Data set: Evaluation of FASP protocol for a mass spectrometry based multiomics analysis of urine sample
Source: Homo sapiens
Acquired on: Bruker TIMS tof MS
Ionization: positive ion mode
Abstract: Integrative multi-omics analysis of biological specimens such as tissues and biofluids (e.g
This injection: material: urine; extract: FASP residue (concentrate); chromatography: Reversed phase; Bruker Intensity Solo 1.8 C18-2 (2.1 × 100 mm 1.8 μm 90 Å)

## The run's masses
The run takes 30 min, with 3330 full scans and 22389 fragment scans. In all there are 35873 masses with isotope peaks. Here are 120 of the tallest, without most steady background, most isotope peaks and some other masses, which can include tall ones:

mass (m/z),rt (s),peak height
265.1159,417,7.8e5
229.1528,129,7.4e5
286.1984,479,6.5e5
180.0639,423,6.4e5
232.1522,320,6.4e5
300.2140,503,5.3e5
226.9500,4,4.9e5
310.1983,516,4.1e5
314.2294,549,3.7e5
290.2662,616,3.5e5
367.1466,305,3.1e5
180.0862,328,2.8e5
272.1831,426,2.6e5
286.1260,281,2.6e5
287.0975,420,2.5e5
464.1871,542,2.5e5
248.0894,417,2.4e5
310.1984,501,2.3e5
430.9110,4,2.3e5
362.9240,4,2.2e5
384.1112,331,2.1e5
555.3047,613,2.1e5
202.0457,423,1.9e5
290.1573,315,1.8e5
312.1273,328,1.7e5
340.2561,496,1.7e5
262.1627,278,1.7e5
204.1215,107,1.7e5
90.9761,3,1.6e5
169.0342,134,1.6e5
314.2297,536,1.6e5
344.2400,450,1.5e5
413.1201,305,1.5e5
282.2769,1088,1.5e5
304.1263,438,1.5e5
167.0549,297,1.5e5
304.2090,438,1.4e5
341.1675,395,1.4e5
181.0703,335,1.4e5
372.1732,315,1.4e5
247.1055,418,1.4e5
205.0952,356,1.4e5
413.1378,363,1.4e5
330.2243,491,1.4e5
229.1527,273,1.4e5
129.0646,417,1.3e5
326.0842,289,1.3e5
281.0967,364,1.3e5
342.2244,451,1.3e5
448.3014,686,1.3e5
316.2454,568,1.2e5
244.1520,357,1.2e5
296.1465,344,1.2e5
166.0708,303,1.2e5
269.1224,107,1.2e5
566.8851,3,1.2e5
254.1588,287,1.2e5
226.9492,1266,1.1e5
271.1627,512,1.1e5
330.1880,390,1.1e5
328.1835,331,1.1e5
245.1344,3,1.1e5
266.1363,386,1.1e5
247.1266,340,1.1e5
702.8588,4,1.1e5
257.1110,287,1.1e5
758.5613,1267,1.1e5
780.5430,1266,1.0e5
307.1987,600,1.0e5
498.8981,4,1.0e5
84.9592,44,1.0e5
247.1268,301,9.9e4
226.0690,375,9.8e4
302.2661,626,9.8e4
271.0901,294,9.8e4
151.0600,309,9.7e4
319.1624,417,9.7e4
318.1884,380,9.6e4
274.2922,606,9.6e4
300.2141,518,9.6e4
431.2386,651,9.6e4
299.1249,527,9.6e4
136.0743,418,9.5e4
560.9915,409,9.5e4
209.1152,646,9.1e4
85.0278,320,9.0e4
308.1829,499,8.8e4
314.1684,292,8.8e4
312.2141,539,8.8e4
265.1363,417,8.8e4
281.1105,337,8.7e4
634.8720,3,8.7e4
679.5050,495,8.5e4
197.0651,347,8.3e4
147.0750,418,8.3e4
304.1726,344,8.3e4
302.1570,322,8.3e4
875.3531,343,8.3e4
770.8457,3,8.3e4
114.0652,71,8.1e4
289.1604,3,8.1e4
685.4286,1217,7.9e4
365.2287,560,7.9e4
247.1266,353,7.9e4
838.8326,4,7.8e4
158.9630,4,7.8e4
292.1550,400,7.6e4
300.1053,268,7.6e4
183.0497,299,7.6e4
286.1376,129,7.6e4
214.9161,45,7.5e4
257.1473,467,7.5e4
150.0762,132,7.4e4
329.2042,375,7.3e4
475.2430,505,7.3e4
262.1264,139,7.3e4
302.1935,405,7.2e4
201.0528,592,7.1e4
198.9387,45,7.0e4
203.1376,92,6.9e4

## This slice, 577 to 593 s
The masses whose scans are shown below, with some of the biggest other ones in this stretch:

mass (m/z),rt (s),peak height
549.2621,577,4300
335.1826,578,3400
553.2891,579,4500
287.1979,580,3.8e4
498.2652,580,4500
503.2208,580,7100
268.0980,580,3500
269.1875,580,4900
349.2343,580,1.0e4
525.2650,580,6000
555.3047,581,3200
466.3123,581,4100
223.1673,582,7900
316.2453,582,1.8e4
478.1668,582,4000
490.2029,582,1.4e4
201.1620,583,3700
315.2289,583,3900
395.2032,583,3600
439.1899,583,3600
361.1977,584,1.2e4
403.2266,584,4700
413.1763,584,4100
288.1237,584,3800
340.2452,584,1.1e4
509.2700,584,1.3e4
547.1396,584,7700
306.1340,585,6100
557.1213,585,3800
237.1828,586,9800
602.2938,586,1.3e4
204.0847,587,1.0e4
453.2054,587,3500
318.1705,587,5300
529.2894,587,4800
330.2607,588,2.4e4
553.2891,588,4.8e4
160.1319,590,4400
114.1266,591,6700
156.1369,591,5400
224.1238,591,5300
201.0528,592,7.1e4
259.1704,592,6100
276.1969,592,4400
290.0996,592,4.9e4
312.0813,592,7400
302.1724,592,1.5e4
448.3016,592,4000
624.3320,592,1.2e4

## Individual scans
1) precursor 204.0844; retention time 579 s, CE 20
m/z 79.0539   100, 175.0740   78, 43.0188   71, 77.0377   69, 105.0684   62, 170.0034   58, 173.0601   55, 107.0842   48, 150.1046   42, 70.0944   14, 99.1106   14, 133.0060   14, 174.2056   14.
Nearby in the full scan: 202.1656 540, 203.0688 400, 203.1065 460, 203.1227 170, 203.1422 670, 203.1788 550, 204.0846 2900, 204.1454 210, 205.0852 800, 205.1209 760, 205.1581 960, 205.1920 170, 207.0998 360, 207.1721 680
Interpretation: By mass alone: 79.0539 C6H7+, 77.0377 C6H5+. No formula scored well. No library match.

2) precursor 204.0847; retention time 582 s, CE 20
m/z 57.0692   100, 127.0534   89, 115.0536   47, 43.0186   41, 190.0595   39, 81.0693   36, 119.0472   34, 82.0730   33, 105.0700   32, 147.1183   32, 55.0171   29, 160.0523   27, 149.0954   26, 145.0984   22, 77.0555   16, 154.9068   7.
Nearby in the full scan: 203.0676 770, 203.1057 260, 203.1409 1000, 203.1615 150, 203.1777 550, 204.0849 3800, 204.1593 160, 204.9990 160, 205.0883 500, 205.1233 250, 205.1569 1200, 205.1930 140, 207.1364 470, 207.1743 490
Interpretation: By mass alone: 127.0534 C10H7+, 115.0536 C9H7+, 57.0692 C4H9+, 55.0171 C3H3O+. No formula scored well. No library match.

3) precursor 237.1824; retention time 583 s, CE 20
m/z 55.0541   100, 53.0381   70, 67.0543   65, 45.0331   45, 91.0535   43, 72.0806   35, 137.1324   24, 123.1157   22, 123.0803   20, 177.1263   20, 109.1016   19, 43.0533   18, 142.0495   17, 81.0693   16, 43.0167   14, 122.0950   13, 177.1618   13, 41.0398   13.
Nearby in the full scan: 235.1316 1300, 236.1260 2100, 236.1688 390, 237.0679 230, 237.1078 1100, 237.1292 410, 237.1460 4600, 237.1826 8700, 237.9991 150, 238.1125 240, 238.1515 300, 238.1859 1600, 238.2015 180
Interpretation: Ion formula C15H25O2+; adduct and structure open. (p = 1.00).
Annotated peaks: 177.1618 C13H21+; 177.1263 C12H17O+; 137.1324 C10H17+; 123.1157 C9H15+; 123.0803 C8H11O+; 91.0535 C7H7+; 81.0693 C6H9+; 67.0543 C5H7+; 55.0541 C4H7+; 53.0381 C4H5+; 45.0331 C2H5O+; 43.0533 C3H7+; 43.0167 C2H3O+
Chance of each structure for C15H24O2 [M+H]+: Geranyl tiglate, CC=C(C)C(=O)OCC=C(C)CCC=C(C)C: 0.06; (7-methyl-3-methylideneoct-6-enyl) (E)-2-methylbut-2-enoate, C=C(CCC=C(C)C)CCOC(=O)C(C)=CC: 0.04; none of these: 0.90

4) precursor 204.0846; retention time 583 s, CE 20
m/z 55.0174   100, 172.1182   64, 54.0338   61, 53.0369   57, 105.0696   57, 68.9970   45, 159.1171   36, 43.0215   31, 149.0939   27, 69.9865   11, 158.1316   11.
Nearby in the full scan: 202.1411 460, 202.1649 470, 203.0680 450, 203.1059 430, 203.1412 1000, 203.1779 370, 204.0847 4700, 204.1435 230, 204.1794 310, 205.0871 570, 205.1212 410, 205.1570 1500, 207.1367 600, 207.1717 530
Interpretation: Tentative composition C8H14NO5+.

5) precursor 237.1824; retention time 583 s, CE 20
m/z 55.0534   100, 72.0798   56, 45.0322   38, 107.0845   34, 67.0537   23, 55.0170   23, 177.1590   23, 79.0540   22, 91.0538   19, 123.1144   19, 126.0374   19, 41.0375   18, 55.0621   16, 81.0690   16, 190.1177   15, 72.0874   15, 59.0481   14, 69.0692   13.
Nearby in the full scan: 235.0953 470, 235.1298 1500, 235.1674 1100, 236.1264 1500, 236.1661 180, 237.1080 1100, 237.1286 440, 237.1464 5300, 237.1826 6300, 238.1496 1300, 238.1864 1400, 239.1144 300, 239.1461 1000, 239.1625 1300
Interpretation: Ion formula C15H25O2+; adduct and structure open. (p = 0.97).
Annotated peaks: 107.0845 C8H11+; 91.0538 C7H7+; 81.0690 C6H9+; 79.0540 C6H7+; 69.0692 C5H9+; 67.0537 C5H7+; 59.0481 C3H7O+; 55.0534 C4H7+; 55.0170 C3H3O+; 45.0322 C2H5O+; 41.0375 C3H5+

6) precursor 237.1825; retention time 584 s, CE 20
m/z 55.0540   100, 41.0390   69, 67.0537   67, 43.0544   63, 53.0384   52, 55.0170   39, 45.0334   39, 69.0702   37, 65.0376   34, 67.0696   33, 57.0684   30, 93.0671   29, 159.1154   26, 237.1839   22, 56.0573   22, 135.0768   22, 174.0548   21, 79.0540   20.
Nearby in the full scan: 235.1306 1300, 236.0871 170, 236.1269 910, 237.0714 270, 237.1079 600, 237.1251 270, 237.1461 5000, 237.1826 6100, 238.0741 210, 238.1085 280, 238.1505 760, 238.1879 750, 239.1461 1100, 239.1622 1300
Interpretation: Ion formula C15H25O2+; adduct and structure open. (p = 0.98).
Annotated peaks: 237.1839 C15H25O2+ (precursor); 159.1154 C12H15+; 79.0540 C6H7+; 69.0702 C5H9+; 67.0537 C5H7+; 65.0376 C5H5+; 55.0540 C4H7+; 55.0170 C3H3O+; 53.0384 C4H5+; 45.0334 C2H5O+; 43.0544 C3H7+; 41.0390 C3H5+

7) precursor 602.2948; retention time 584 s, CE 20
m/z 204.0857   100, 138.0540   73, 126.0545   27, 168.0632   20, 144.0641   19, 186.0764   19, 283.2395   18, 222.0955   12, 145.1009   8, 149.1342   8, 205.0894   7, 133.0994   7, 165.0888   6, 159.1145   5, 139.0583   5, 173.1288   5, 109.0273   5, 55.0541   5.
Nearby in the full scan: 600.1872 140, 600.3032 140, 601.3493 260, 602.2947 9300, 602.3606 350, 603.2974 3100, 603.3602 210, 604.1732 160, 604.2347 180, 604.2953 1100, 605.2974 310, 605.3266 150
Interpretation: Tentative composition C29H48NO10S+. (p = 0.61).
Annotated peaks: 283.2395 C21H31+; 222.0955 C8H16NO6+; 204.0857 C8H14NO5+; 165.0888 C10H13O2+; 145.1009 C11H13+; 144.0641 C6H10NO3+; 138.0540 C7H8NO2+; 133.0994 C10H13+; 126.0545 C6H8NO2+; 109.0273 C6H5O2+; 55.0541 C4H7+

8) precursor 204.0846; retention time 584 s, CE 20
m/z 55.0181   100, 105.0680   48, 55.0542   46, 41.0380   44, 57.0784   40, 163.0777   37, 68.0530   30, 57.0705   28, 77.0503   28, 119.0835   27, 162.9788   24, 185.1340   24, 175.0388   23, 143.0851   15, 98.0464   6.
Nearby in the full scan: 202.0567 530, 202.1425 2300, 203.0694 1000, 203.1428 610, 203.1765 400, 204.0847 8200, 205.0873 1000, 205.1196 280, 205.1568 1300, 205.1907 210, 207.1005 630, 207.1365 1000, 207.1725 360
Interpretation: Tentative composition C8H14NO5+. Some main peaks are unassigned, so the spectrum may be mixed.

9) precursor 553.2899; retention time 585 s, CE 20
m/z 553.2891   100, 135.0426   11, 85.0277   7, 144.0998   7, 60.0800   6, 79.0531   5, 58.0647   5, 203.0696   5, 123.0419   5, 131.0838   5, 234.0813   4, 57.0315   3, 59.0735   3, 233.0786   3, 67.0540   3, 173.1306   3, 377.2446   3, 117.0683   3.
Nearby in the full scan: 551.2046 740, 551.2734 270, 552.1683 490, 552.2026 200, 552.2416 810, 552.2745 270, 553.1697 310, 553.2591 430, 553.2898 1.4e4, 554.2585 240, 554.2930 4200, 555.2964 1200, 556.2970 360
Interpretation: By mass alone: 85.0277 C4H5O2+, 79.0531 C6H7+, 67.0540 C5H7+, 60.0800 C3H10N+, 58.0647 C3H8N+. Often a marker: 85.0277 (the acylcarnitine marker); isomers are possible. No formula scored well. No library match.

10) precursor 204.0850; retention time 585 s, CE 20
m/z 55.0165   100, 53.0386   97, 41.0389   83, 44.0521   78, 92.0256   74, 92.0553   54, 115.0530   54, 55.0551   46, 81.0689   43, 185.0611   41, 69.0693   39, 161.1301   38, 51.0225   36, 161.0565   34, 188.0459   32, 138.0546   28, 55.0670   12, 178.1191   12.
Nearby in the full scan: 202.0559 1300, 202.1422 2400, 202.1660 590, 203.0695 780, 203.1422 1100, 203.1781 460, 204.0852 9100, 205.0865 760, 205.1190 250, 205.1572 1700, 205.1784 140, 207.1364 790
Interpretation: By mass alone: 69.0693 C5H9+, 53.0386 C4H5+, 51.0225 C4H3+. No formula scored well. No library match.

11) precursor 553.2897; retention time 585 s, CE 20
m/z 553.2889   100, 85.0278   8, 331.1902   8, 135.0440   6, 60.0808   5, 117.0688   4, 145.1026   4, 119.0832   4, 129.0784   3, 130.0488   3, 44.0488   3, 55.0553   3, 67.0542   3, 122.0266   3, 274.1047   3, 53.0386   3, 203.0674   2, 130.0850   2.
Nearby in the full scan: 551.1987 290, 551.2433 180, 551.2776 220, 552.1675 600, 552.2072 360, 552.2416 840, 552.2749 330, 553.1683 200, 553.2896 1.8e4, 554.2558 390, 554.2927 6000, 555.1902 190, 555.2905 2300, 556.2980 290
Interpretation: By mass alone: 130.0850 C6H12NO2+, 130.0488 C5H8NO3+, 117.0688 C9H9+, 85.0278 C4H5O2+, 67.0542 C5H7+, 60.0808 C3H10N+, 53.0386 C4H5+, 44.0488 C2H6N+. Often a marker: 85.0278 (the acylcarnitine marker); isomers are possible. No formula scored well. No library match.

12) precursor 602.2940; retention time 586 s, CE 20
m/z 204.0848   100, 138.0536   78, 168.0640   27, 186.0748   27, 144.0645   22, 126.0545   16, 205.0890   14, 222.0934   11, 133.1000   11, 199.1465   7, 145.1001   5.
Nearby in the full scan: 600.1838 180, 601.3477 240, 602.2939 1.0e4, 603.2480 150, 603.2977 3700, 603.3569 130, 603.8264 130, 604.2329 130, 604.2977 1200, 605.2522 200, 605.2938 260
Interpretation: Tentative composition C29H48NO10S+. (p = 0.61).
Annotated peaks: 222.0934 C12H16NOS+; 204.0848 C8H14NO5+; 199.1465 C15H19+; 186.0748 C8H12NO4+; 168.0640 C8H10NO3+; 145.1001 C11H13+; 144.0645 C6H10NO3+; 138.0536 C7H8NO2+; 133.1000 C10H13+; 126.0545 C6H8NO2+

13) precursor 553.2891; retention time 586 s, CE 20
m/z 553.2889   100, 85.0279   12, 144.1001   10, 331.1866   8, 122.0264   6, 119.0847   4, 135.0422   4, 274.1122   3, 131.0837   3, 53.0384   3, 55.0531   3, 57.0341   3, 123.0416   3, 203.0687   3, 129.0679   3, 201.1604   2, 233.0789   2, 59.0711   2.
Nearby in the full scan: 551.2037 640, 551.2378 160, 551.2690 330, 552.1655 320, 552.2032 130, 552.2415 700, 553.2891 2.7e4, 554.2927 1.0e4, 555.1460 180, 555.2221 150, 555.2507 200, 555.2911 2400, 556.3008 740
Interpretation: By mass alone: 119.0847 C9H11+, 85.0279 C4H5O2+, 53.0384 C4H5+. No formula scored well. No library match.

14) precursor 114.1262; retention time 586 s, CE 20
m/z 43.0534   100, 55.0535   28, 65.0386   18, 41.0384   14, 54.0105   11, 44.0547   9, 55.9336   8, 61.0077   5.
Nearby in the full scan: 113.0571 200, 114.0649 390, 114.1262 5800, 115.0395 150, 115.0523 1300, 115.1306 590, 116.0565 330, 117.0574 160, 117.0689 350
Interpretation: Ion formula C7H16N+; adduct and structure open. (p = 0.98).
Annotated peaks: 55.0535 C4H7+; 43.0534 C3H7+; 41.0384 C3H5+

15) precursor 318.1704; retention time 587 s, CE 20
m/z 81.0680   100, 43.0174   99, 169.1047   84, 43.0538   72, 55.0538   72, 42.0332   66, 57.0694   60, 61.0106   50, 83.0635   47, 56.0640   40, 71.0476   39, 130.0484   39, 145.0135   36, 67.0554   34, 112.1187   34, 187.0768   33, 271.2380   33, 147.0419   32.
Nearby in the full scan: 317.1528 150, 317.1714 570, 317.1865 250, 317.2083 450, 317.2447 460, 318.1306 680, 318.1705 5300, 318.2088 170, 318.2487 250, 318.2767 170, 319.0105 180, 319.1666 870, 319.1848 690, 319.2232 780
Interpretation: By mass alone: 57.0694 C4H9+, 55.0538 C4H7+, 43.0538 C3H7+, 43.0174 C2H3O+, 42.0332 C2H4N+. No formula scored well. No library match.

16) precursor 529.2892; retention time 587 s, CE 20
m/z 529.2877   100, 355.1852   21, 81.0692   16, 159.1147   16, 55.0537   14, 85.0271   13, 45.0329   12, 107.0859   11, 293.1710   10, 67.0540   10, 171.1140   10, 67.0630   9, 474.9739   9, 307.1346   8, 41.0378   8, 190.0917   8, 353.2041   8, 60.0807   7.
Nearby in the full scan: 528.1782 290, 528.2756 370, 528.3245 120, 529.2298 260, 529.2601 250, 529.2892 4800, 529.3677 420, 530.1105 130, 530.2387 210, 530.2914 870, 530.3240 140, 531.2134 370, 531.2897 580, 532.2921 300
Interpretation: By mass alone: 81.0692 C6H9+, 67.0540 C5H7+, 60.0807 C3H10N+, 55.0537 C4H7+, 45.0329 C2H5O+, 41.0378 C3H5+. No formula scored well. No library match.

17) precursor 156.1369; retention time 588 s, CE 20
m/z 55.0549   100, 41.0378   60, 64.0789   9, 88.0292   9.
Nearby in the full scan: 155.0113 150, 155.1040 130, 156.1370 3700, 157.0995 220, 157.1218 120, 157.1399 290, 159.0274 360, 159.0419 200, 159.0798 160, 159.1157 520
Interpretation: Ion formula C9H18NO+; adduct and structure open.

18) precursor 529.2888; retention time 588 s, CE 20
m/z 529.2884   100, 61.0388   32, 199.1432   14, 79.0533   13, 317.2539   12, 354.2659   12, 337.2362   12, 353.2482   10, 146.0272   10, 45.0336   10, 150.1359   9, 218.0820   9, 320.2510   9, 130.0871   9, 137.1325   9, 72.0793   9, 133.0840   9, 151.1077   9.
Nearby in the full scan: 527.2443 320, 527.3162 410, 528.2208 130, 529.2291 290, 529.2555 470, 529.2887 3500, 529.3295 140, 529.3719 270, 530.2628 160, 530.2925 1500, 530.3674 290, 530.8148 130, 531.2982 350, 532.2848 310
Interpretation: By mass alone: 79.0533 C6H7+, 45.0336 C2H5O+. No formula scored well. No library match.

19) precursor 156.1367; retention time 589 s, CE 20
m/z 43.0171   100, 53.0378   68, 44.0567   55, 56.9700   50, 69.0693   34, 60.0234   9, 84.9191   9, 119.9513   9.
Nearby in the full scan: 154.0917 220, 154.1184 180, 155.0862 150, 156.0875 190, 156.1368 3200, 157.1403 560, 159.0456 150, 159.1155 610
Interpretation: Ion formula C9H18NO+; adduct and structure open. (p = 0.99).
Annotated peaks: 69.0693 C5H9+; 53.0378 C4H5+; 43.0171 C2H3O+

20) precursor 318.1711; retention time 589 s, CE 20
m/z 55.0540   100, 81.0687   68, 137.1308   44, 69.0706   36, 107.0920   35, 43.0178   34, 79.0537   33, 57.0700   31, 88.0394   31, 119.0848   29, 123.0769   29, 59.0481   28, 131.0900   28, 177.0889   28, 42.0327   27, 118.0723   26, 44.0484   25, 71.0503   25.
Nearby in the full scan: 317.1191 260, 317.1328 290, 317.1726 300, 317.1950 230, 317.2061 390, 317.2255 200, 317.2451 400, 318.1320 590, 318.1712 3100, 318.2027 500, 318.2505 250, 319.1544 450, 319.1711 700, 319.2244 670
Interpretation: By mass alone: 119.0848 C9H11+, 81.0687 C6H9+, 79.0537 C6H7+, 57.0700 C4H9+, 55.0540 C4H7+, 43.0178 C2H3O+. No formula scored well. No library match.

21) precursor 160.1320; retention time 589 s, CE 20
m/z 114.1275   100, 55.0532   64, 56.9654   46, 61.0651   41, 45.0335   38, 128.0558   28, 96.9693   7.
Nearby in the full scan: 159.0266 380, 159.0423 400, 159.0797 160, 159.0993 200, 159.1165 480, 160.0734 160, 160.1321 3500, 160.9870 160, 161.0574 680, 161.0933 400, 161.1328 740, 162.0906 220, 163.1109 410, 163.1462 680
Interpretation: Ion formula C8H18NO2+; adduct and structure open. (p = 0.99).
Annotated peaks: 114.1275 C7H16N+; 61.0651 C3H9O+; 55.0532 C4H7+; 45.0335 C2H5O+

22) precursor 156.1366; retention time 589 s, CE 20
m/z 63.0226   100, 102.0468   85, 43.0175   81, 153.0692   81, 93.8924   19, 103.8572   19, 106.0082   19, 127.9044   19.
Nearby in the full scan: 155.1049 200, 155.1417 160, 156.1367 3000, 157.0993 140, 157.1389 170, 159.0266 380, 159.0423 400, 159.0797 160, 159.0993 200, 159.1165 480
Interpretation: Ion formula C9H18NO+; adduct and structure open. A better scan would help confirm this. Some main peaks are unassigned, so the spectrum may be mixed.

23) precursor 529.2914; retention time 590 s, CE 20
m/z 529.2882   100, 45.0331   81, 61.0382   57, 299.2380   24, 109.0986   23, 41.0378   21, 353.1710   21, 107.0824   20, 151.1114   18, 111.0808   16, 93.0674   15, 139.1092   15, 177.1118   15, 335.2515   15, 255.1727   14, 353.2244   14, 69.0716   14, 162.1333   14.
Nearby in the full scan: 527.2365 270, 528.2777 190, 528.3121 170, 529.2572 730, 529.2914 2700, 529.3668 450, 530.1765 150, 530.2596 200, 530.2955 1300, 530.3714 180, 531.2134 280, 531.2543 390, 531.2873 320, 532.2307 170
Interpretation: By mass alone: 45.0331 C2H5O+, 41.0378 C3H5+. No formula scored well. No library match.

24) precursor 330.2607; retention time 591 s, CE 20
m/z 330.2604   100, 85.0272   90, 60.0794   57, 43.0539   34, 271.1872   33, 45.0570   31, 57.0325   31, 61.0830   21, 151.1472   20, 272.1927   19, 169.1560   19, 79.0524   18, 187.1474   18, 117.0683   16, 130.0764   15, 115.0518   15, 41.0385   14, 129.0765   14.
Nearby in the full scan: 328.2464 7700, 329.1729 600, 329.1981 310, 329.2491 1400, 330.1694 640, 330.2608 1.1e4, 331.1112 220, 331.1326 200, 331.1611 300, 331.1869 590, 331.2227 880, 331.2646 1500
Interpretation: Fragments are those of a acylcarnitine. Mass fits CAR 11:0, C18H35NO4, as [M+H]+.
Annotated peaks: 330.2604 C18H36NO4+ (precursor); 151.1472 C11H19+; 130.0764 C10H10+•; 117.0683 C9H9+; 85.0272 C4H5O2+; 60.0794 C3H10N+; 57.0325 C3H5O+; 43.0539 C3H7+; 41.0385 C3H5+

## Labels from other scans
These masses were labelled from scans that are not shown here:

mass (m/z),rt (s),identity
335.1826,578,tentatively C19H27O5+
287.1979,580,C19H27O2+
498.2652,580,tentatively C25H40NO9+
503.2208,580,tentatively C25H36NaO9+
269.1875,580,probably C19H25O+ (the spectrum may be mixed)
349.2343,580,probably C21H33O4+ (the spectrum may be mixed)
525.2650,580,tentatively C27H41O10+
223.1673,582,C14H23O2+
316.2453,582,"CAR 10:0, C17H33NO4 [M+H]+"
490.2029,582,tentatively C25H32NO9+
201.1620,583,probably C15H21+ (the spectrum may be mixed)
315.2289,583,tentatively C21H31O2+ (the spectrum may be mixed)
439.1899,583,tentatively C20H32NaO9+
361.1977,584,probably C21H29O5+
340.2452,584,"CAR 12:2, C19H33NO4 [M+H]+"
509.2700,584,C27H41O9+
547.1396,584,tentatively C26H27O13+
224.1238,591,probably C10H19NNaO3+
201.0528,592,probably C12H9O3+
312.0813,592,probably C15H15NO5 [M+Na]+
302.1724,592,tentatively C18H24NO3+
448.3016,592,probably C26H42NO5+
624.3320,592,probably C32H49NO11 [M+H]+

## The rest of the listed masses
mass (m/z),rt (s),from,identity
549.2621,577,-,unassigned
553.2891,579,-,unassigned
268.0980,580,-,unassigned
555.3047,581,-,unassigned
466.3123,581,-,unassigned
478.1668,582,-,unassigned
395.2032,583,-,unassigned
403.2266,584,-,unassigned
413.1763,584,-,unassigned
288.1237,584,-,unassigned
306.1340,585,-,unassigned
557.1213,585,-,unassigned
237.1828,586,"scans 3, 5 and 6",C15H25O2+
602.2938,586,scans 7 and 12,tentatively C29H48NO10S+
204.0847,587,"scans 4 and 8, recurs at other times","tentatively C8H14NO5+ (perhaps background, or a peak's tail)"
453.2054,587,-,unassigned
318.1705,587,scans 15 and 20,unassigned
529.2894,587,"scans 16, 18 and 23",unassigned
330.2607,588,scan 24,"CAR 11:0, C18H35NO4 [M+H]+"
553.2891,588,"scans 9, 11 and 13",unassigned
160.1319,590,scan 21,C8H18NO2+
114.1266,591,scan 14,C7H16N+
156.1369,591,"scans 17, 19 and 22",probably C9H18NO+
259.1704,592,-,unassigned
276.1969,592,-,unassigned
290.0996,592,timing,probably [M+H]+ of the molecule that gives 312.0813 (C15H15NO5)

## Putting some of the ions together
- At 592 s, 2 masses probably come from one molecule, C15H15NO5: 312.0813 [M+Na]+ and 290.0996 [M+H]+.